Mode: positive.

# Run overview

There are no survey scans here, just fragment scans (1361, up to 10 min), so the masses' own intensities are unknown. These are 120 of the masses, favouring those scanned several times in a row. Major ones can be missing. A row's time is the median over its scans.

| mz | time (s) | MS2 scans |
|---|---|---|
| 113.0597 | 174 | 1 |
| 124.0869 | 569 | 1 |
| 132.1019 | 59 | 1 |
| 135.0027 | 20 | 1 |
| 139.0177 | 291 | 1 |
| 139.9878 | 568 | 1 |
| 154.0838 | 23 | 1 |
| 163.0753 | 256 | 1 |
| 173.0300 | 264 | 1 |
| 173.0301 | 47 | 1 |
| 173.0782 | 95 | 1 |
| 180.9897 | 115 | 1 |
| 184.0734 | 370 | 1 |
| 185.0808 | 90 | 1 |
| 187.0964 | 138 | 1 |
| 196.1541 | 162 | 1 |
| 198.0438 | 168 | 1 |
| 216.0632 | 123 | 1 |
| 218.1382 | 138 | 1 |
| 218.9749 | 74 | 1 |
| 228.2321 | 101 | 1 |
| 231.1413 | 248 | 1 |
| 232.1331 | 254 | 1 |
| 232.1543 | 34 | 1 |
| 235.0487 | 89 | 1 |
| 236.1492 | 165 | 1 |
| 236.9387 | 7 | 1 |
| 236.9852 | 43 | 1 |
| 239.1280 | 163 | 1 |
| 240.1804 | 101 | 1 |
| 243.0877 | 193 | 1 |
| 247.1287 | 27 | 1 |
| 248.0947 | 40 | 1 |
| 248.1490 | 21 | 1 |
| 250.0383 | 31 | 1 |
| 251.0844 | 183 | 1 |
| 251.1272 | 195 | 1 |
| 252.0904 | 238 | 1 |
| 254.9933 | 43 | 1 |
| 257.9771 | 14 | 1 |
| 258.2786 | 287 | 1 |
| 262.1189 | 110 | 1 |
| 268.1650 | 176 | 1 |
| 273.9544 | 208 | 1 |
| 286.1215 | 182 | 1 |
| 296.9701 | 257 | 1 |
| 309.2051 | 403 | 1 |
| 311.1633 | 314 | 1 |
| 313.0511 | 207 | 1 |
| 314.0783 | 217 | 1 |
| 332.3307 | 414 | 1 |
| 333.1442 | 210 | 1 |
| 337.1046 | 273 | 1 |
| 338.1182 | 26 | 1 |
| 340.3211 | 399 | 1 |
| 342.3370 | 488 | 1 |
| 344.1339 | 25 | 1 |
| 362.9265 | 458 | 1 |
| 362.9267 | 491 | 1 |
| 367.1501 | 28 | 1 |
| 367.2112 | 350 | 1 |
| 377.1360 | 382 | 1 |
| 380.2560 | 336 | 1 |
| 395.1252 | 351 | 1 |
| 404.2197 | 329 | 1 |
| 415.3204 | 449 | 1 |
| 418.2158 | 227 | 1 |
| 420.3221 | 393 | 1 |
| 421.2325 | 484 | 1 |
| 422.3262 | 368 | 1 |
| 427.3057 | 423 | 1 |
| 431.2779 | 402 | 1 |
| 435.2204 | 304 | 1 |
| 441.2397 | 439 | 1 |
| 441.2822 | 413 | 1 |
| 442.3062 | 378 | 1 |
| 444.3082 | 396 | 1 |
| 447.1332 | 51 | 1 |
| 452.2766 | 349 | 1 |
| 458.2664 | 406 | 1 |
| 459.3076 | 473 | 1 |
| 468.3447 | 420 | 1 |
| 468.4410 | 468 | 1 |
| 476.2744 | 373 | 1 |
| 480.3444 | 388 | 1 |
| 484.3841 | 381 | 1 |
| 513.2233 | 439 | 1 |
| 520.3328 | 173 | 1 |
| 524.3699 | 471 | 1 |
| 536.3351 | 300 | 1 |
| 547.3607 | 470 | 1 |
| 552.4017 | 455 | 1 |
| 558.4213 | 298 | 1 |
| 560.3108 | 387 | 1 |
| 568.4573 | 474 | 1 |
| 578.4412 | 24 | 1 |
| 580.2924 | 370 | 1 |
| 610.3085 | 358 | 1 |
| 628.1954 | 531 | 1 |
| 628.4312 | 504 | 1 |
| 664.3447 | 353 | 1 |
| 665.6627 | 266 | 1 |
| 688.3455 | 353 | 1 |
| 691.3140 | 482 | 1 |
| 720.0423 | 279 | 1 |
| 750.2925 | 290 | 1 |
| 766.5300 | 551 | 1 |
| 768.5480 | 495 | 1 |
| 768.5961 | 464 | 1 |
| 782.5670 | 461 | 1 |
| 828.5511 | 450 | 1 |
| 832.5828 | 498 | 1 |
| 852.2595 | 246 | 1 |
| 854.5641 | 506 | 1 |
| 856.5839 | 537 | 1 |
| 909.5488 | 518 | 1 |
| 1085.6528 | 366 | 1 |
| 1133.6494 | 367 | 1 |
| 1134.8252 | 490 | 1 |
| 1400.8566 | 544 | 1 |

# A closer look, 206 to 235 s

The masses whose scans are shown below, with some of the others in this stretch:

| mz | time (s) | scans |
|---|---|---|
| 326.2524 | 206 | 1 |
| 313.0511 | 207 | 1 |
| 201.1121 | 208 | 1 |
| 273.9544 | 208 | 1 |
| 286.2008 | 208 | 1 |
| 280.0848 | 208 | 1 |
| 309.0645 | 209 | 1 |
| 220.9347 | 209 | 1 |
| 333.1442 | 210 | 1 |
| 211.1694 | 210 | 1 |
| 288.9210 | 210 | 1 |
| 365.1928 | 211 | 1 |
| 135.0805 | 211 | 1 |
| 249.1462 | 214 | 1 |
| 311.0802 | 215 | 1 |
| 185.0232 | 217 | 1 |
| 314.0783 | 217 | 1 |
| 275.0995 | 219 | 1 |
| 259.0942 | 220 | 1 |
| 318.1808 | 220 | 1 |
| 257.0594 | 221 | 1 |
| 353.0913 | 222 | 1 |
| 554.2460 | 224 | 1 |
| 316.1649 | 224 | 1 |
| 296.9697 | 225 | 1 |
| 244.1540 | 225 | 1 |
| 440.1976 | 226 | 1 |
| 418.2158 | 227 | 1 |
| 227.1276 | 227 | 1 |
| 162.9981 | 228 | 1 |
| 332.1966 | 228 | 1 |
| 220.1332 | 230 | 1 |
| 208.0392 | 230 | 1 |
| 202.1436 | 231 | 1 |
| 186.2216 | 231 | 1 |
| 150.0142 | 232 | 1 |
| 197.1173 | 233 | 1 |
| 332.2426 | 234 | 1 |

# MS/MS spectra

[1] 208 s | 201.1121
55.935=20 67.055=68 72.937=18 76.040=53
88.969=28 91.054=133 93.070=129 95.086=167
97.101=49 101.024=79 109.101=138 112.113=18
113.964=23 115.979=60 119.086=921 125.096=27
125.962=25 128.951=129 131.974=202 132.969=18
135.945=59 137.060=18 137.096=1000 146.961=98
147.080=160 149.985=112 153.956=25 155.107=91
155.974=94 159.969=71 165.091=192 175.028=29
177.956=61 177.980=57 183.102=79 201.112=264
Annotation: Ion formula C10H17O4+; adduct and structure open.
Fragment ions: 201.112 C10H17O4+ (precursor) | 183.102 C10H15O3+ (H2O lost) | 165.091 C10H13O2+ (2 H2O lost) | 155.107 C9H15O2+ (CH2O2 lost) | 147.080 C10H11O+ (3 H2O lost) | 137.096 C9H13O+ (CH2O2 + H2O lost) | 119.086 C9H11+ | 109.101 C8H13+ (C2H4O4 lost) | 101.024 C4H5O3+ (C6H12O lost) | 97.101 C7H13+ (C3H4O4 lost) | 95.086 C7H11+ (C3H6O4 lost) | 93.070 C7H9+ (C3H8O4 lost) | 91.054 C7H7+ | 67.055 C5H7+ (C5H10O4 lost)

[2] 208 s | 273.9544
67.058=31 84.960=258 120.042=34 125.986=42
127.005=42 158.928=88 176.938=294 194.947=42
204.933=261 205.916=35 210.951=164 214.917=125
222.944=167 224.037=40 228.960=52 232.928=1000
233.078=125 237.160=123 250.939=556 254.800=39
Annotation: Likely inorganic or metal-containing ion.

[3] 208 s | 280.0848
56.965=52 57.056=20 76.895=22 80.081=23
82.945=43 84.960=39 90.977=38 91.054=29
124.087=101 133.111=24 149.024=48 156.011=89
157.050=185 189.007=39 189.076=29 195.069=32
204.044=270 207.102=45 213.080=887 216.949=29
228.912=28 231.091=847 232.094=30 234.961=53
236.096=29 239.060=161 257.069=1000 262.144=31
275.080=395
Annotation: By mass alone: 157.050 C7H9O4+, 124.087 C6H10N3+. No formula scored well. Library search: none.

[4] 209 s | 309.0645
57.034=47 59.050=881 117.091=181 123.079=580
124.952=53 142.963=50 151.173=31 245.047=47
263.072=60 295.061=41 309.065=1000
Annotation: By mass alone: 117.091 C6H13O2+, 59.050 C3H7O+, 57.034 C3H5O+. Ranked ion formulas (unconfirmed): C12H13N4O4S+, score 0.28. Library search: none.

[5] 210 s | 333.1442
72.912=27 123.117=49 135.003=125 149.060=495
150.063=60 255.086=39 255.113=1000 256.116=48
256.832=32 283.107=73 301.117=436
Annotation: C17H21N2O5+; most likely C17H20N2O5 as [M+H]+. No structure assigned.
Fragment ions: 301.117 C16H17N2O4+ (CH4O lost) | 283.107 C16H15N2O3+ | 255.113 C15H15N2O2+ (C2H6O3 lost) | 149.060 C9H9O2+ (C8H12N2O3 lost) | 135.003 C2H3N2O5+ (C15H18 lost) | 123.117 C9H15+

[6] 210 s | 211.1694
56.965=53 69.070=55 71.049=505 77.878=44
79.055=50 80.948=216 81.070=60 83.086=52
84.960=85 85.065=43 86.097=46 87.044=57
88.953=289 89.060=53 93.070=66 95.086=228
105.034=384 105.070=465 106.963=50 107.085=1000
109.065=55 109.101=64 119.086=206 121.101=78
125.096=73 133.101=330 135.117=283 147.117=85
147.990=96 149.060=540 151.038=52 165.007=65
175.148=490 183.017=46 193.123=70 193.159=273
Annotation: C13H23O2+; most likely C13H22O2 as [M+H]+. No structure assigned.
Ranked candidates for C13H22O2 [M+H]+: 0.07 C=C1CCC(O)C(C)(C)C1CCC(C)=O | 0.06 CC(=O)CCC=C(C)CCC(=O)C(C)C (in silico) | 0.04 4-(4-hydroxy-2,6,6-trimethylcyclohexen-1-yl)butan-2-one, CC(=O)CCC1=C(C)CC(O)CC1(C)C | 0.83 something else
Fragment ions: 193.159 C13H21O+ (H2O lost) | 175.148 C13H19+ (2 H2O lost) | 147.117 C11H15+ | 135.117 C10H15+ (C3H8O2 lost) | 133.101 C10H13+ | 125.096 C8H13O+ (C5H10O lost) | 121.101 C9H13+ (C4H10O2 lost) | 109.101 C8H13+ (C5H10O2 lost) | 109.065 C7H9O+ (C6H14O lost) | 107.085 C8H11+ (C5H12O2 lost) | 105.070 C8H9+ | 95.086 C7H11+ (C6H12O2 lost) | 93.070 C7H9+ (C6H14O2 lost) | 87.044 C4H7O2+ (C9H16 lost) | 85.065 C5H9O+ (C8H14O lost) | 83.086 C6H11+ (C7H12O2 lost) | 81.070 C6H9+ (C7H14O2 lost) | 79.055 C6H7+ (C7H16O2 lost) | 71.049 C4H7O+ (C9H16O lost) | 69.070 C5H9+ (C8H14O2 lost)

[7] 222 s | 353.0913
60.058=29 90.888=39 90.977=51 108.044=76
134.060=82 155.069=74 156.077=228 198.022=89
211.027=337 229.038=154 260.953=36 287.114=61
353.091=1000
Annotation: C14H17N4O5S+; most likely C14H16N4O5S as [M+H]+. No structure assigned. Class: Benzene and substituted derivatives.
Ranked candidates for C14H16N4O5S [M+H]+: 0.47 COc1cc(NS(=O)(=O)c2ccc(NC(C)=O)cc2)nc(OC)n1 | 0.13 N4-Acetylsulfadimethoxine, COc1cc(OC)nc(NS(=O)(=O)c2ccc(NC(C)=O)cc2)n1 | 0.04 N4-Acetylsulfadoxine, COc1ncnc(NS(=O)(=O)c2ccc(NC(C)=O)cc2)c1OC | 0.36 something else
Fragment ions: 353.091 C14H17N4O5S+ (precursor) | 287.114 C14H15N4O3+ (H2O2S lost) | 229.038 C7H9N4O3S+ (C7H8O2 lost) | 211.027 C7H7N4O2S+ (C7H10O3 lost) | 198.022 C8H8NO3S+ (C6H9N3O2 lost) | 156.077 C6H10N3O2+ (C8H7NO3S lost) | 155.069 C6H9N3O2+• | 134.060 C8H8NO+ | 108.044 C6H6NO+

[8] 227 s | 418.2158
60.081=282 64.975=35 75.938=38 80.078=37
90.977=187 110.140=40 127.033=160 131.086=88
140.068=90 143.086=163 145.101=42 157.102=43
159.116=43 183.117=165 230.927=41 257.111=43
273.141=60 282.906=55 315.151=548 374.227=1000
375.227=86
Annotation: Precursor loses CO2 to 374.227. By mass alone: 143.086 C11H11+, 131.086 C10H11+, 60.081 C3H10N+. No formula scored well. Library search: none.

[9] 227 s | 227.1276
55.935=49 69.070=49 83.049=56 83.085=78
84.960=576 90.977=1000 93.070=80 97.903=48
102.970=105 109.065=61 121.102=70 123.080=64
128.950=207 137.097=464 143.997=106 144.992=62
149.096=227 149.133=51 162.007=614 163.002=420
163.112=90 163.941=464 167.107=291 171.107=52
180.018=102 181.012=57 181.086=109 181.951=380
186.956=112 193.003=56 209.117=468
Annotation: Ion formula C12H19O4+; adduct and structure open. A better scan would help confirm this. Much of the strong signal is not assigned to this ion.

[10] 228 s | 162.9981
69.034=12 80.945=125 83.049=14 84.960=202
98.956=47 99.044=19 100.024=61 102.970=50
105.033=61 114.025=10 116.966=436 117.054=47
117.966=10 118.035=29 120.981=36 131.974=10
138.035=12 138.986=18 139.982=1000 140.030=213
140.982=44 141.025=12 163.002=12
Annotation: Likely inorganic or metal-containing ion. A better scan would help confirm this.

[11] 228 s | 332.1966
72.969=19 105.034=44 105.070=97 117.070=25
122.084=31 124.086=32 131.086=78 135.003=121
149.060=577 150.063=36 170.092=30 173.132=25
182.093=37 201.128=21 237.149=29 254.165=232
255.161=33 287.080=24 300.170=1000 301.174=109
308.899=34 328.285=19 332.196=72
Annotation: Precursor loses CH4O to 300.170. Ranked ion formulas (unconfirmed): C18H26N3O3+, score 0.66. The first would be C18H25N3O3 as [M+H]+. Under C18H26N3O3+: fragments: 300.170 C17H22N3O2+, 254.165 C16H20N3+, 149.060 C9H9O2+, 131.086 C10H11+, 105.070 C8H9+, 105.034 C7H5O+. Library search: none.

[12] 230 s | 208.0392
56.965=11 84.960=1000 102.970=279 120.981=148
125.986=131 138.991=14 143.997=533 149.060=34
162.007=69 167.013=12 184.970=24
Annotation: Probably not a sample metabolite as such: calcium adduct ion, CaC7H10N3O2+.

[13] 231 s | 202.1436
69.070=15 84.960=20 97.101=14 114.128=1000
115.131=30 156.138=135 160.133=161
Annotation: [M+H]+ of C10H19NO3, probably N-Acetylaminooctanoic acid, CCCCCCC(NC(C)=O)C(=O)O.
Ranked candidates for C10H19NO3 [M+H]+: 0.73 N-Acetylaminooctanoic acid, CCCCCCC(NC(C)=O)C(=O)O | 0.27 something else
Fragment ions: 160.133 C8H18NO2+ (C2H2O lost) | 156.138 C9H18NO+ (CH2O2 lost) | 114.128 C7H16N+ (C3H4O3 lost)

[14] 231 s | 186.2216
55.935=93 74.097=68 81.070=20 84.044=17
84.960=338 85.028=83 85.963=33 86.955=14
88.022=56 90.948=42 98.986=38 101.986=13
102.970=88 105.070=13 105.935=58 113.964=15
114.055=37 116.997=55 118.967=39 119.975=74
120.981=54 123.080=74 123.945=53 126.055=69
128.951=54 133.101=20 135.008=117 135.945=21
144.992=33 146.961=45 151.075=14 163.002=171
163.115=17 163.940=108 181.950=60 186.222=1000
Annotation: Ion formula probably C12H28N+. The call may need more than this one scan.

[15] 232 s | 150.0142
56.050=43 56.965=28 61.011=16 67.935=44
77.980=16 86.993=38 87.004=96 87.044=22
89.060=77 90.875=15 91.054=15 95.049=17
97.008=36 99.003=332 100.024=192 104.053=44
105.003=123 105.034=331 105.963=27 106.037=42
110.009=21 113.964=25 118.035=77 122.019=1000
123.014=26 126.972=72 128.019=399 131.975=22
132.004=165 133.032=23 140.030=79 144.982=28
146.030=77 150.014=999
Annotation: Probably not a sample metabolite as such: magnesium adduct ion, MgC4H7O3Na+.

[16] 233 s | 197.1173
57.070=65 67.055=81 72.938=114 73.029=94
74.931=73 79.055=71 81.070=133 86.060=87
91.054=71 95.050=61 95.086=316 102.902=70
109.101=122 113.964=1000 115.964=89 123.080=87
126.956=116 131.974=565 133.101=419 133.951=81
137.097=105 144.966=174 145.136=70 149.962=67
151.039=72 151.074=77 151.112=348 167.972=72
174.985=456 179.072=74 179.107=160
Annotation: Ion formula C11H17O3+; adduct and structure open. Much of the strong signal is not assigned to this ion.

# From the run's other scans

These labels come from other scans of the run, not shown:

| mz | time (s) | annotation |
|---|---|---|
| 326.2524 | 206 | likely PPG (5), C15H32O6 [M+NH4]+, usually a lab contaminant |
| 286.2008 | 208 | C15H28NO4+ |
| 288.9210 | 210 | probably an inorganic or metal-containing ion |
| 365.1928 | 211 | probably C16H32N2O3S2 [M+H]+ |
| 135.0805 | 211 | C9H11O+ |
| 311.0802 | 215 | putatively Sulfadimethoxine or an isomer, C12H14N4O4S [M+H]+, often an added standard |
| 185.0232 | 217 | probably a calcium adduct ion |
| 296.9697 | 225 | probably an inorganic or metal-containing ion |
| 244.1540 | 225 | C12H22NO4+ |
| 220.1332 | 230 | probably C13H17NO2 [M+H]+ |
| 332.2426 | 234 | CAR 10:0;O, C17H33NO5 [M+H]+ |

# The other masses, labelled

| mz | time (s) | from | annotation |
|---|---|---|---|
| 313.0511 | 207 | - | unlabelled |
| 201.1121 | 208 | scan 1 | C10H17O4+ |
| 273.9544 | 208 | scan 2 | probably an inorganic or metal-containing ion |
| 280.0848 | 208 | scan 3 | unlabelled |
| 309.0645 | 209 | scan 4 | unlabelled |
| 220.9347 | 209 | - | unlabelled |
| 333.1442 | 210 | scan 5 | probably C17H20N2O5 [M+H]+ |
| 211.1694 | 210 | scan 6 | probably C13H22O2 [M+H]+ |
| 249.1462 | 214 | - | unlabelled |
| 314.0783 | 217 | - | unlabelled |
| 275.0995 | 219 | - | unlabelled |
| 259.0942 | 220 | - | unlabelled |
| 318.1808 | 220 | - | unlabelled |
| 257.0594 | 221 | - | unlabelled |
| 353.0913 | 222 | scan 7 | probably C14H16N4O5S [M+H]+ |
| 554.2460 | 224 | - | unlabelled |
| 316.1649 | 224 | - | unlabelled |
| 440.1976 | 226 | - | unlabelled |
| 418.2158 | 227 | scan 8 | unlabelled |
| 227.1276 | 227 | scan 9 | probably C12H19O4+ (the spectrum may be mixed) |
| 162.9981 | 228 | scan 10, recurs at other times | probably an inorganic or metal-containing ion (perhaps background, or a peak's tail) |
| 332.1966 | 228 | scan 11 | unlabelled |
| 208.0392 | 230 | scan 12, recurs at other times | probably a calcium adduct ion (perhaps background, or a peak's tail) |
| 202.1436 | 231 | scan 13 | likely N-Acetylaminooctanoic acid, C10H19NO3 [M+H]+ |
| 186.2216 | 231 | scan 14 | tentatively C12H28N+ |
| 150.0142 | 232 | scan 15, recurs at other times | probably a magnesium adduct ion (perhaps background, or a peak's tail) |
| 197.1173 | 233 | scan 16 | probably C11H17O3+ (the spectrum may be mixed) |